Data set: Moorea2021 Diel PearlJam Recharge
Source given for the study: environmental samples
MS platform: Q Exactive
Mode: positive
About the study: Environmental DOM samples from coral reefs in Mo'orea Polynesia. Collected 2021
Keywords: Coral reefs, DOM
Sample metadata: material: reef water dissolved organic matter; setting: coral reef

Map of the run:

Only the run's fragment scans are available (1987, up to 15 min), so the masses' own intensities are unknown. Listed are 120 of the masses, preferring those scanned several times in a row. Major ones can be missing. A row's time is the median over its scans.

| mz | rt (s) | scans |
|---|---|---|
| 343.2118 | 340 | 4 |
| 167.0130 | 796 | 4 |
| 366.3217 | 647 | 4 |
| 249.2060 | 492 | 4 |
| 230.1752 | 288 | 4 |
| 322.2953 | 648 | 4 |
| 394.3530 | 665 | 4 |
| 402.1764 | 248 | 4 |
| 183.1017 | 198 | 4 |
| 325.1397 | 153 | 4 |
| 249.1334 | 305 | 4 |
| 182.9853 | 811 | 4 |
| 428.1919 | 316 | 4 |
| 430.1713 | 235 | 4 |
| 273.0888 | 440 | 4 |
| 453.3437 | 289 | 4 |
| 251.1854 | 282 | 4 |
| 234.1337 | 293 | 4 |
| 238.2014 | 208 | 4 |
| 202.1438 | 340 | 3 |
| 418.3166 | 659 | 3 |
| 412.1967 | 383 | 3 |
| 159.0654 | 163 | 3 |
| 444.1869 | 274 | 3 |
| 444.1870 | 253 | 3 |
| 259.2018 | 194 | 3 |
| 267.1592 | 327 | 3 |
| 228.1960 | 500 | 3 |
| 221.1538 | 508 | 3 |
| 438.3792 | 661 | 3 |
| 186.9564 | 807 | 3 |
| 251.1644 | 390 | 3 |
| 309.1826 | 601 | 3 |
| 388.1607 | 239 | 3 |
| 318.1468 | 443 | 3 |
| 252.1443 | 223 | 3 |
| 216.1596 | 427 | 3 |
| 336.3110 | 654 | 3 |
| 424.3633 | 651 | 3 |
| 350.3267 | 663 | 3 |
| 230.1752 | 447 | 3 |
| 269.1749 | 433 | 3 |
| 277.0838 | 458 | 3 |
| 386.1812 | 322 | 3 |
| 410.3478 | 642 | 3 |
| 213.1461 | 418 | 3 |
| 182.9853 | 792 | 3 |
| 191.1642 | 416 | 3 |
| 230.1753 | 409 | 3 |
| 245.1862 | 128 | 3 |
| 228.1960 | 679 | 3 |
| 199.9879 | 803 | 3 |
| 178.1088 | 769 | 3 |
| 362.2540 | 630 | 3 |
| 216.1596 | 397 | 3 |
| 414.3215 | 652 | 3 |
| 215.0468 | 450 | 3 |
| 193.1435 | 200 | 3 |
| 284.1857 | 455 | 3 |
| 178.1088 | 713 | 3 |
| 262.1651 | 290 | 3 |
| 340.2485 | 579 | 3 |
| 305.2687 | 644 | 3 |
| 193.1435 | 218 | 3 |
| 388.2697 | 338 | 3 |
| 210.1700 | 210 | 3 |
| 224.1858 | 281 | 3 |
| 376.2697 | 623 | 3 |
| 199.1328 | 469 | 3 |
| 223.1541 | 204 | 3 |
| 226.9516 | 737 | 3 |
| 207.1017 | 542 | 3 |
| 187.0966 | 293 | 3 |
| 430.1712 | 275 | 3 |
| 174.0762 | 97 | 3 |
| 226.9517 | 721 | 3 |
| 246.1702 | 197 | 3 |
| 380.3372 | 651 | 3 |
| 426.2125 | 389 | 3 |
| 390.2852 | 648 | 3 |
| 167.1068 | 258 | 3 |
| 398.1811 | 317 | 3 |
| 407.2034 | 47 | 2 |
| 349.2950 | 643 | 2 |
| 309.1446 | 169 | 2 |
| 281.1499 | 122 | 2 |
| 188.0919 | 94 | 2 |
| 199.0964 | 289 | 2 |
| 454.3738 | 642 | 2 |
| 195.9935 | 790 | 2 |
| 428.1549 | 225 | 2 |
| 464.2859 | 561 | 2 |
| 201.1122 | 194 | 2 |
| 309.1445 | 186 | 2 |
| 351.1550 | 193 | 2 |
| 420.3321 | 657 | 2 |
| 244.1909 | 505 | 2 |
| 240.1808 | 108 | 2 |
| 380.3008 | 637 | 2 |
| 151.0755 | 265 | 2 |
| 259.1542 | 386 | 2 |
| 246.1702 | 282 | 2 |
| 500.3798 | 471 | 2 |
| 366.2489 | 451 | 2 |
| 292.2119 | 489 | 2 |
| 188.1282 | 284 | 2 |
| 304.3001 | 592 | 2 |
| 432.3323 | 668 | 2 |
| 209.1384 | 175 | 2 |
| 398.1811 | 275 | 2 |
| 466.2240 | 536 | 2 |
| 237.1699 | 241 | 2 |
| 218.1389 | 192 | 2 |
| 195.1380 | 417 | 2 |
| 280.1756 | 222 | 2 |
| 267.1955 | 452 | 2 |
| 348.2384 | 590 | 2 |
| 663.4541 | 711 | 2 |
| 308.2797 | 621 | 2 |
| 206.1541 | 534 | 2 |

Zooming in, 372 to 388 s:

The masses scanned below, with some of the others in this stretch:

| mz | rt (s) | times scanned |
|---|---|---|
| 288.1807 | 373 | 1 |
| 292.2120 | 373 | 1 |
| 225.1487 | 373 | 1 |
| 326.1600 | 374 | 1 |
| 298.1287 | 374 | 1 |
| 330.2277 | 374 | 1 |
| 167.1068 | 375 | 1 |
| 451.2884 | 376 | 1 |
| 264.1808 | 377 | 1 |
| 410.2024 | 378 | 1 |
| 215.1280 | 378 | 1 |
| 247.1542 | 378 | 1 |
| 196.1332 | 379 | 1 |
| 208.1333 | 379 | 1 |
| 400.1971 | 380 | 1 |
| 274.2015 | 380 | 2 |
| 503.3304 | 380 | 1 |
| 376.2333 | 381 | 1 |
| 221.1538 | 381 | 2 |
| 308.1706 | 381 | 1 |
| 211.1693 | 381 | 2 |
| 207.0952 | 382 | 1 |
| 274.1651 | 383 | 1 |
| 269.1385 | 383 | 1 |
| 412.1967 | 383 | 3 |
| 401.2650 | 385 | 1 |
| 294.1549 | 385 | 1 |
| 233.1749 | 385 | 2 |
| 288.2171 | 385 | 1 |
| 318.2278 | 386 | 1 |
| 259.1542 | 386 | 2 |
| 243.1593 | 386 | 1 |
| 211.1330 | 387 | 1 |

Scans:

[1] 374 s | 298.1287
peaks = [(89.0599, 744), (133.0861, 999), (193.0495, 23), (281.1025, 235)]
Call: Likely formula C14H16O6 ([M+NH4]+, ion C14H20NO6+).
Candidates for C14H16O6 [M+NH4]+, with the chance of each:
- O=C1OCCOCCOCCOC(=O)c2ccccc21 (in silico) 13%
- O=C1OCCOCCOCCOC(=O)c2cccc1c2 8%
- O=C1OCCOCCOCCOC(=O)c2ccc1cc2 4%
- none of these 75%
Peaks:
- 89.0599 = C4H9O2+
- 133.0861 = C6H13O3+
- 281.1025 = C14H17O6+

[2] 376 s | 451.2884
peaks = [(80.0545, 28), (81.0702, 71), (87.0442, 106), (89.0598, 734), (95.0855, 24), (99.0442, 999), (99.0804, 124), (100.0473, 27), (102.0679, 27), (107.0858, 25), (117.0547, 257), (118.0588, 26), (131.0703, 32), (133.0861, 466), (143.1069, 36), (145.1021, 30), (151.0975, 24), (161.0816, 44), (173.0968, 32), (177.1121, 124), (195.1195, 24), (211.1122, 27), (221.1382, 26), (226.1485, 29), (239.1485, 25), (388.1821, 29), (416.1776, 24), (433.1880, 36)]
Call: By mass alone: 133.0861 C6H13O3+, 117.0547 C5H9O3+, 99.0804 C6H11O+, 99.0442 C5H7O2+, 89.0598 C4H9O2+, 87.0442 C4H7O2+, 81.0702 C6H9+.

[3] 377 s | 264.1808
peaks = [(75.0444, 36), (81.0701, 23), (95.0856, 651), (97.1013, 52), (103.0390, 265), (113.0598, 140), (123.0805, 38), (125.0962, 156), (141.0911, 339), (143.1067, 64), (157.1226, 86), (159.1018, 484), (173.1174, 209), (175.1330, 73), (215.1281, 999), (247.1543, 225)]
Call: Likely formula C12H22O5 ([M+NH4]+, ion C12H26NO5+).
Peaks:
- 95.0856 = C7H11+
- 97.1013 = C7H13+
- 103.0390 = C4H7O3+
- 113.0598 = C6H9O2+
- 125.0962 = C8H13O+
- 141.0911 = C8H13O2+
- 143.1067 = C8H15O2+
- 157.1226 = C9H17O2+
- 159.1018 = C8H15O3+
- 173.1174 = C9H17O3+
- 175.1330 = C9H19O3+
- 215.1281 = C11H19O4+
- 247.1543 = C12H23O5+

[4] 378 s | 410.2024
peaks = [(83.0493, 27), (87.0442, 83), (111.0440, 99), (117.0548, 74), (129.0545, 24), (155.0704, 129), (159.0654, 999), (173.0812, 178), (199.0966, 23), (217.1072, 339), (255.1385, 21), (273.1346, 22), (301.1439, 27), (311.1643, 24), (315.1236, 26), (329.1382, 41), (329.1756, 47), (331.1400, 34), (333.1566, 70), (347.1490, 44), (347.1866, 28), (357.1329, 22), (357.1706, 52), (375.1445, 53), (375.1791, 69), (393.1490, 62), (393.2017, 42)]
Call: Likely formula C17H28O10 ([M+NH4]+, ion C17H32NO10+).
Peaks:
- 87.0442 = C4H7O2+
- 111.0440 = C6H7O2+
- 117.0548 = C5H9O3+
- 155.0704 = C8H11O3+
- 159.0654 = C7H11O4+
- 173.0812 = C8H13O4+
- 217.1072 = C10H17O5+

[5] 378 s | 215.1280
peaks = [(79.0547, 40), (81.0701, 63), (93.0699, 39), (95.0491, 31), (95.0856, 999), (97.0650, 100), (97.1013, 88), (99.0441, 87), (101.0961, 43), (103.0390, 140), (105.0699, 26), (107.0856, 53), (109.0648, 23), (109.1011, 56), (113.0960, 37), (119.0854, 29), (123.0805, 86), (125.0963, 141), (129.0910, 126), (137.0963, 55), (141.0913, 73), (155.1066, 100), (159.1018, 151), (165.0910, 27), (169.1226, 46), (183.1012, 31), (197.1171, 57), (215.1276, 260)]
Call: Composition C11H19O4+; not identified further. This scan alone may not settle the call.
Peaks:
- 79.0547 = C6H7+
- 81.0701 = C6H9+
- 95.0856 = C7H11+
- 97.0650 = C6H9O+
- 97.1013 = C7H13+
- 99.0441 = C5H7O2+
- 101.0961 = C6H13O+
- 103.0390 = C4H7O3+
- 107.0856 = C8H11+
- 109.1011 = C8H13+
- 123.0805 = C8H11O+
- 125.0963 = C8H13O+
- 129.0910 = C7H13O2+
- 137.0963 = C9H13O+
- 141.0913 = C8H13O2+
- 155.1066 = C9H15O2+
- 159.1018 = C8H15O3+
- 169.1226 = C10H17O2+
- 197.1171 = C11H17O3+
- 215.1276 = C11H19O4+ (precursor)

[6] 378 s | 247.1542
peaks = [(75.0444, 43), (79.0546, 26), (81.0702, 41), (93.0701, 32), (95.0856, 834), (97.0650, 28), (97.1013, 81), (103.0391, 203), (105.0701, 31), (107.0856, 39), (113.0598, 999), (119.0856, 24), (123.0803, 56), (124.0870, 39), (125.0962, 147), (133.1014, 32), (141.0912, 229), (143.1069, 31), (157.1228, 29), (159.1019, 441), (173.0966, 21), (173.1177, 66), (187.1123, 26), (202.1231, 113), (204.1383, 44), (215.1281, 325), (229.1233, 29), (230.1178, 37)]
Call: Appears at about the same time as scan 3, and together they fit one molecule, C12H22O5, as [M+NH4]+ there and [M+H]+ here. That would make the ion C12H23O5+.
Peaks:
- 75.0444 = C3H7O2+
- 81.0702 = C6H9+
- 95.0856 = C7H11+
- 97.1013 = C7H13+
- 103.0391 = C4H7O3+
- 113.0598 = C6H9O2+
- 123.0803 = C8H11O+
- 125.0962 = C8H13O+
- 141.0912 = C8H13O2+
- 159.1019 = C8H15O3+
- 173.1177 = C9H17O3+
- 215.1281 = C11H19O4+

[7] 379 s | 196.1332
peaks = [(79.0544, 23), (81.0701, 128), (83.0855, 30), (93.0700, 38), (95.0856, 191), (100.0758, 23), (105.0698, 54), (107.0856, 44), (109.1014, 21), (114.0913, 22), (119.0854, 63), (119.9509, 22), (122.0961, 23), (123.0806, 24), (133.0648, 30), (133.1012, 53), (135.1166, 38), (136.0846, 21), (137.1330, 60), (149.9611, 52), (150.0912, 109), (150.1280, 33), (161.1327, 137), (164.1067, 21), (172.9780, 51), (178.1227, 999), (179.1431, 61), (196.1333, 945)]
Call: Composition C11H18NO2+; not identified further.
Peaks:
- 81.0701 = C6H9+
- 95.0856 = C7H11+
- 105.0698 = C8H9+
- 107.0856 = C8H11+
- 119.0854 = C9H11+
- 133.1012 = C10H13+
- 137.1330 = C10H17+
- 150.0912 = C9H12NO+
- 178.1227 = C11H16NO+
- 196.1333 = C11H18NO2+ (precursor)

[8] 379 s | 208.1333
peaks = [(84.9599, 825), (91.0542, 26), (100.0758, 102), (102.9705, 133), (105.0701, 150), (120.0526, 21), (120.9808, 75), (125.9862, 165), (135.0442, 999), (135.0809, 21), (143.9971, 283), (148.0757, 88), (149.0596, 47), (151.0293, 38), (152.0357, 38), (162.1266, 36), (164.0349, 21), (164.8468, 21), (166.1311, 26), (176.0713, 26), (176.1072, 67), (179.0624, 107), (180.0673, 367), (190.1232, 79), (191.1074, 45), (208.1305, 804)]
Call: Composition C12H18NO2+; not identified further. Possibly formed in the source.

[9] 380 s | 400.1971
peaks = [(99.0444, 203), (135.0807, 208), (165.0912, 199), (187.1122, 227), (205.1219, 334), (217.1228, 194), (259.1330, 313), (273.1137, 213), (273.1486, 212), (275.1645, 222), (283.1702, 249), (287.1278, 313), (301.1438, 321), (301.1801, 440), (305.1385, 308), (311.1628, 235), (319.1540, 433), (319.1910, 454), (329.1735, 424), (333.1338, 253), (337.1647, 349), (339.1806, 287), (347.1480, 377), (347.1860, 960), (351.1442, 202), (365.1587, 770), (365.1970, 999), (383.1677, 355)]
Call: Likely formula C19H26O8 ([M+NH4]+, ion C19H30NO8+).
Peaks:
- 99.0444 = C5H7O2+
- 135.0807 = C9H11O+
- 165.0912 = C10H13O2+
- 187.1122 = C13H15O+
- 205.1219 = C13H17O2+
- 217.1228 = C14H17O2+
- 259.1330 = C16H19O3+
- 273.1486 = C17H21O3+
- 275.1645 = C17H23O3+
- 287.1278 = C17H19O4+
- 301.1438 = C18H21O4+
- 305.1385 = C17H21O5+
- 319.1540 = C18H23O5+
- 333.1338 = C18H21O6+
- 337.1647 = C18H25O6+
- 339.1806 = C18H27O6+
- 351.1442 = C18H23O7+

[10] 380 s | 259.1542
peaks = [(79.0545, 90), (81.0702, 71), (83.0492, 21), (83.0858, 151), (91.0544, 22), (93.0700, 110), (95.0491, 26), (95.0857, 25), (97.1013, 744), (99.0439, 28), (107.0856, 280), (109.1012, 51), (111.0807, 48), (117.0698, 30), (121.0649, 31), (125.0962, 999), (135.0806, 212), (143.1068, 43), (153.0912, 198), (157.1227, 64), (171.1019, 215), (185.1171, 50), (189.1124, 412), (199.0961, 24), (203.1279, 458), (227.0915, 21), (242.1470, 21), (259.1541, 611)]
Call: Composition C13H23O5+; not identified further.
Peaks:
- 79.0545 = C6H7+
- 81.0702 = C6H9+
- 83.0858 = C6H11+
- 93.0700 = C7H9+
- 97.1013 = C7H13+
- 107.0856 = C8H11+
- 109.1012 = C8H13+
- 111.0807 = C7H11O+
- 125.0962 = C8H13O+
- 135.0806 = C9H11O+
- 143.1068 = C8H15O2+
- 153.0912 = C9H13O2+
- 157.1227 = C9H17O2+
- 171.1019 = C9H15O3+
- 185.1171 = C10H17O3+
- 189.1124 = C9H17O4+
- 203.1279 = C10H19O4+
- 259.1541 = C13H23O5+ (precursor)

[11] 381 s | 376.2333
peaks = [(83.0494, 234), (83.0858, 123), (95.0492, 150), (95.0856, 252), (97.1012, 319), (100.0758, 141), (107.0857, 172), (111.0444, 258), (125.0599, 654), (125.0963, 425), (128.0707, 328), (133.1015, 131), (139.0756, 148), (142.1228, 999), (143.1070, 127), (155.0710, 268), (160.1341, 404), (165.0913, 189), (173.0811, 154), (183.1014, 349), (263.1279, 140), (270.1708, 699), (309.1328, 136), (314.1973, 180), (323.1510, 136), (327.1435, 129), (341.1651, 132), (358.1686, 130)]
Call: Composition C18H34NO7+; not identified further.
Peaks:
- 83.0494 = C5H7O+
- 83.0858 = C6H11+
- 95.0492 = C6H7O+
- 95.0856 = C7H11+
- 97.1012 = C7H13+
- 100.0758 = C5H10NO+
- 107.0857 = C8H11+
- 111.0444 = C6H7O2+
- 125.0599 = C7H9O2+
- 125.0963 = C8H13O+
- 128.0707 = C6H10NO2+
- 133.1015 = C10H13+
- 139.0756 = C8H11O2+
- 142.1228 = C8H16NO+
- 143.1070 = C8H15O2+
- 155.0710 = C8H11O3+
- 160.1341 = C8H18NO2+
- 165.0913 = C10H13O2+
- 173.0811 = C8H13O4+
- 183.1014 = C10H15O3+
- 263.1279 = C15H19O4+
- 270.1708 = C14H24NO4+
- 314.1973 = C16H28NO5+

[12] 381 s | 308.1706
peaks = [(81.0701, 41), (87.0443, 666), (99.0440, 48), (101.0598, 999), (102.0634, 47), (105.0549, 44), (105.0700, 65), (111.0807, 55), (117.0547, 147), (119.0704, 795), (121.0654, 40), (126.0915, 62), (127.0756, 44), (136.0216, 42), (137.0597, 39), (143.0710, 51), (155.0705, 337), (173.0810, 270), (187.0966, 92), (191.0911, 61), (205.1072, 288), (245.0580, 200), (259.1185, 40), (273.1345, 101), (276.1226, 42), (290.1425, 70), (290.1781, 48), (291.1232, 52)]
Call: Likely formula C13H22O7 ([M+NH4]+, ion C13H26NO7+). Class: Carboxylic acids and derivatives.
Candidates for C13H22O7 [M+NH4]+, with the chance of each:
- COC(=O)CC(C)OC(=O)CC(C)OC(=O)CC(C)O 51%
- none of these 49%
Peaks:
- 81.0701 = C6H9+
- 87.0443 = C4H7O2+
- 99.0440 = C5H7O2+
- 101.0598 = C5H9O2+
- 105.0549 = C4H9O3+
- 105.0700 = C8H9+
- 111.0807 = C7H11O+
- 117.0547 = C5H9O3+
- 119.0704 = C5H11O3+
- 127.0756 = C7H11O2+
- 143.0710 = C7H11O3+
- 155.0705 = C8H11O3+
- 173.0810 = C8H13O4+
- 187.0966 = C9H15O4+
- 191.0911 = C8H15O5+
- 205.1072 = C9H17O5+
- 259.1185 = C12H19O6+
- 273.1345 = C13H21O6+

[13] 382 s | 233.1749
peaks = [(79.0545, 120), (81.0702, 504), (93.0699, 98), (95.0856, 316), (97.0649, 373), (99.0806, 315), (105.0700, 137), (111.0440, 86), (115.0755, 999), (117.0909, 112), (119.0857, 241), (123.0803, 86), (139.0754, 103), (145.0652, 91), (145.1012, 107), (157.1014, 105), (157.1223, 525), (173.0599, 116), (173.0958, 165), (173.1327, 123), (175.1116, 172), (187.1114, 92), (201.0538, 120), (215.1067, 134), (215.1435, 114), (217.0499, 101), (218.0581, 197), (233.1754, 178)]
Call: Composition C12H25O4+; not identified further.
Peaks:
- 79.0545 = C6H7+
- 81.0702 = C6H9+
- 93.0699 = C7H9+
- 95.0856 = C7H11+
- 97.0649 = C6H9O+
- 99.0806 = C6H11O+
- 105.0700 = C8H9+
- 111.0440 = C6H7O2+
- 115.0755 = C6H11O2+
- 117.0909 = C6H13O2+
- 119.0857 = C9H11+
- 123.0803 = C8H11O+
- 145.1012 = C11H13+
- 157.1223 = C9H17O2+
- 233.1754 = C12H25O4+ (precursor)

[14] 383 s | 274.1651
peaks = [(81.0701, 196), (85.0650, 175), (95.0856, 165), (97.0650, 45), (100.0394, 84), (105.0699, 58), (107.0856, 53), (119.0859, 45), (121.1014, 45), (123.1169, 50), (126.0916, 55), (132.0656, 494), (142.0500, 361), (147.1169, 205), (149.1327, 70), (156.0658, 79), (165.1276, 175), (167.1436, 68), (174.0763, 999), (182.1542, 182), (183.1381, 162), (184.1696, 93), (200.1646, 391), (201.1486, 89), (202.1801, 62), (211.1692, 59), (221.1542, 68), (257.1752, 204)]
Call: Ion formula probably C13H24NO5+.
Peaks:
- 81.0701 = C6H9+
- 85.0650 = C5H9O+
- 95.0856 = C7H11+
- 97.0650 = C6H9O+
- 100.0394 = C4H6NO2+
- 105.0699 = C8H9+
- 107.0856 = C8H11+
- 119.0859 = C9H11+
- 121.1014 = C9H13+
- 123.1169 = C9H15+
- 126.0916 = C7H12NO+
- 132.0656 = C5H10NO3+
- 142.0500 = C6H8NO3+
- 147.1169 = C11H15+
- 149.1327 = C11H17+
- 156.0658 = C7H10NO3+
- 165.1276 = C11H17O+
- 167.1436 = C11H19O+
- 174.0763 = C7H12NO4+
- 182.1542 = C11H20NO+
- 183.1381 = C11H19O2+
- 184.1696 = C11H22NO+
- 200.1646 = C11H22NO2+
- 201.1486 = C11H21O3+
- 202.1801 = C11H24NO2+

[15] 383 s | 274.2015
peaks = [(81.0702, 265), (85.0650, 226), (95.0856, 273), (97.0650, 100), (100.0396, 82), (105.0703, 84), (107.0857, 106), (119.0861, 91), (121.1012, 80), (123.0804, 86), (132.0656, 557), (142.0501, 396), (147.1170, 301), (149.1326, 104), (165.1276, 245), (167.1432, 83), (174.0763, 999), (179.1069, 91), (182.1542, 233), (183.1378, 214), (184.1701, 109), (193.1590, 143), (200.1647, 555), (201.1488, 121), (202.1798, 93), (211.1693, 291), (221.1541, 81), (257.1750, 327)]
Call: Composition C14H28NO4+; not identified further.
Peaks:
- 81.0702 = C6H9+
- 85.0650 = C5H9O+
- 95.0856 = C7H11+
- 97.0650 = C6H9O+
- 105.0703 = C8H9+
- 107.0857 = C8H11+
- 119.0861 = C9H11+
- 121.1012 = C9H13+
- 123.0804 = C8H11O+
- 147.1170 = C11H15+
- 149.1326 = C11H17+
- 165.1276 = C11H17O+
- 167.1432 = C11H19O+
- 174.0763 = C7H12NO4+
- 179.1069 = C11H15O2+
- 182.1542 = C11H20NO+
- 183.1378 = C11H19O2+
- 184.1701 = C11H22NO+
- 193.1590 = C13H21O+
- 200.1647 = C11H22NO2+
- 201.1488 = C11H21O3+
- 202.1798 = C11H24NO2+
- 211.1693 = C13H23O2+
- 221.1541 = C14H21O2+
- 257.1750 = C14H25O4+

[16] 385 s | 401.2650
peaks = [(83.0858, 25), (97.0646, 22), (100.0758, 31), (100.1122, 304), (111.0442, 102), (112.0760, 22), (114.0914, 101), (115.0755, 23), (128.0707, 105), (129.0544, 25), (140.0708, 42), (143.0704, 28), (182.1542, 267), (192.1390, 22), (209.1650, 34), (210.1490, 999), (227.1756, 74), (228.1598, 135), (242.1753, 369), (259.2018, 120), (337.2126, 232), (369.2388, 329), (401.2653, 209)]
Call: Likely formula C20H36N2O6 ([M+H]+, ion C20H37N2O6+). Class: Fatty Acyls.
Candidates for C20H36N2O6 [M+H]+, with the chance of each:
- COC(=O)CCCCC(=O)NCCCCCCNC(=O)CCCCC(=O)OC 24%
- O=C(O)CCCCCC(=O)NCCCCCCNC(=O)CCCCCC(=O)O 3%
- none of these 73%
Peaks:
- 100.1122 = C6H14N+
- 111.0442 = C6H7O2+
- 114.0914 = C6H12NO+
- 128.0707 = C6H10NO2+
- 140.0708 = C7H10NO2+
- 182.1542 = C11H20NO+
- 210.1490 = C12H20NO2+
- 227.1756 = C12H23N2O2+
- 228.1598 = C12H22NO3+
- 242.1753 = C13H24NO3+
- 259.2018 = C13H27N2O3+
- 337.2126 = C18H29N2O4+
- 369.2388 = C19H33N2O5+
- 401.2653 = C20H37N2O6+ (precursor)

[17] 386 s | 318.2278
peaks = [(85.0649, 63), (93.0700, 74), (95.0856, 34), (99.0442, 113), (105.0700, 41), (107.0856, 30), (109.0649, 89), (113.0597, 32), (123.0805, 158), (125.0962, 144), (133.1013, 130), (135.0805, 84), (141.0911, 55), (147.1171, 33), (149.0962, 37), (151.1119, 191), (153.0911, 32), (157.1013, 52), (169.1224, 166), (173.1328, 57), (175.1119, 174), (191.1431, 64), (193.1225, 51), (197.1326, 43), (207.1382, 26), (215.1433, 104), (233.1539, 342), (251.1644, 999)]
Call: Likely formula C16H28O5 ([M+NH4]+, ion C16H32NO5+).
Peaks:
- 85.0649 = C5H9O+
- 93.0700 = C7H9+
- 99.0442 = C5H7O2+
- 105.0700 = C8H9+
- 109.0649 = C7H9O+
- 123.0805 = C8H11O+
- 125.0962 = C8H13O+
- 133.1013 = C10H13+
- 135.0805 = C9H11O+
- 141.0911 = C8H13O2+
- 151.1119 = C10H15O+
- 157.1013 = C12H13+
- 169.1224 = C10H17O2+
- 173.1328 = C13H17+
- 191.1431 = C13H19O+
- 215.1433 = C15H19O+
- 233.1539 = C15H21O2+
- 251.1644 = C15H23O3+

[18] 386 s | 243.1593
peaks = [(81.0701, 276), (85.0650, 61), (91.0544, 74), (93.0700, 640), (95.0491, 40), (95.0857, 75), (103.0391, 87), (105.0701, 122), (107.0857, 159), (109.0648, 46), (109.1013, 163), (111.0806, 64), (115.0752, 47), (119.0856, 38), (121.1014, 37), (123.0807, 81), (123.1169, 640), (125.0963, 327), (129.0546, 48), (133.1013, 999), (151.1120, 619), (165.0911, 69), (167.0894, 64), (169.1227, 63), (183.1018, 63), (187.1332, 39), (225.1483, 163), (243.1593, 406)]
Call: Likely formula C13H22O4 ([M+H]+, ion C13H23O4+).
Peaks:
- 81.0701 = C6H9+
- 85.0650 = C5H9O+
- 91.0544 = C7H7+
- 93.0700 = C7H9+
- 95.0857 = C7H11+
- 103.0391 = C4H7O3+
- 105.0701 = C8H9+
- 107.0857 = C8H11+
- 109.0648 = C7H9O+
- 109.1013 = C8H13+
- 111.0806 = C7H11O+
- 115.0752 = C6H11O2+
- 123.0807 = C8H11O+
- 123.1169 = C9H15+
- 125.0963 = C8H13O+
- 129.0546 = C6H9O3+
- 133.1013 = C10H13+
- 151.1120 = C10H15O+
- 165.0911 = C10H13O2+
- 169.1227 = C10H17O2+
- 183.1018 = C10H15O3+
- 225.1483 = C13H21O3+
- 243.1593 = C13H23O4+ (precursor)

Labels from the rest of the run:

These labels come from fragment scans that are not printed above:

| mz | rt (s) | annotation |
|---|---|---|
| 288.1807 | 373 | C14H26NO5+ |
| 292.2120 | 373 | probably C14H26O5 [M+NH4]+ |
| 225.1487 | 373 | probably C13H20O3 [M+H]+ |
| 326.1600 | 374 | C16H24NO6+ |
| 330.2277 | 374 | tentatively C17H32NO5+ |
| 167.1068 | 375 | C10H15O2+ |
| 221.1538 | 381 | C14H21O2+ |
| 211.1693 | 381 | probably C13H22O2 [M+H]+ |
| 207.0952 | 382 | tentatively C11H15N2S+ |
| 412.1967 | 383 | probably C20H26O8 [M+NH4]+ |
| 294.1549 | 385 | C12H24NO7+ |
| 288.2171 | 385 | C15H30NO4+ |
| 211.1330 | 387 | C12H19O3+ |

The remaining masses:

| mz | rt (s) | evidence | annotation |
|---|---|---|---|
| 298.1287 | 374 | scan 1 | probably C14H16O6 [M+NH4]+ |
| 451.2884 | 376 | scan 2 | not assigned |
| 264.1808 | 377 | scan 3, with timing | probably [M+NH4]+ of the molecule that gives 247.1542 (C12H22O5) |
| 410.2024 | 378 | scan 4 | probably C17H28O10 [M+NH4]+ |
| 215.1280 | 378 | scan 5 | probably C11H19O4+ |
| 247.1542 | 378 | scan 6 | probably C12H22O5 [M+H]+ |
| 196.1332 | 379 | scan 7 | C11H18NO2+ |
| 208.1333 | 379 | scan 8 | probably C12H18NO2+ |
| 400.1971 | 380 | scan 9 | probably C19H26O8 [M+NH4]+ |
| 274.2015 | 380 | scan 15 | C14H28NO4+ |
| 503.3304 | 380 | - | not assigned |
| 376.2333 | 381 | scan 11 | C18H34NO7+ |
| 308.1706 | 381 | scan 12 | probably C13H22O7 [M+NH4]+ |
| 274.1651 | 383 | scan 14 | tentatively C13H24NO5+ |
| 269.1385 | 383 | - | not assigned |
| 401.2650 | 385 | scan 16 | probably C20H36N2O6 [M+H]+ |
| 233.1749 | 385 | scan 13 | C12H25O4+ |
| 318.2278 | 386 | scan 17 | probably C16H28O5 [M+NH4]+ |
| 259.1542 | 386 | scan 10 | C13H23O5+ |
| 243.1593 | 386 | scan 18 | probably C13H22O4 [M+H]+ |

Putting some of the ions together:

- At 378 s, 2 masses probably come from one molecule, C12H22O5: 247.1542 [M+H]+ and 264.1808 [M+NH4]+.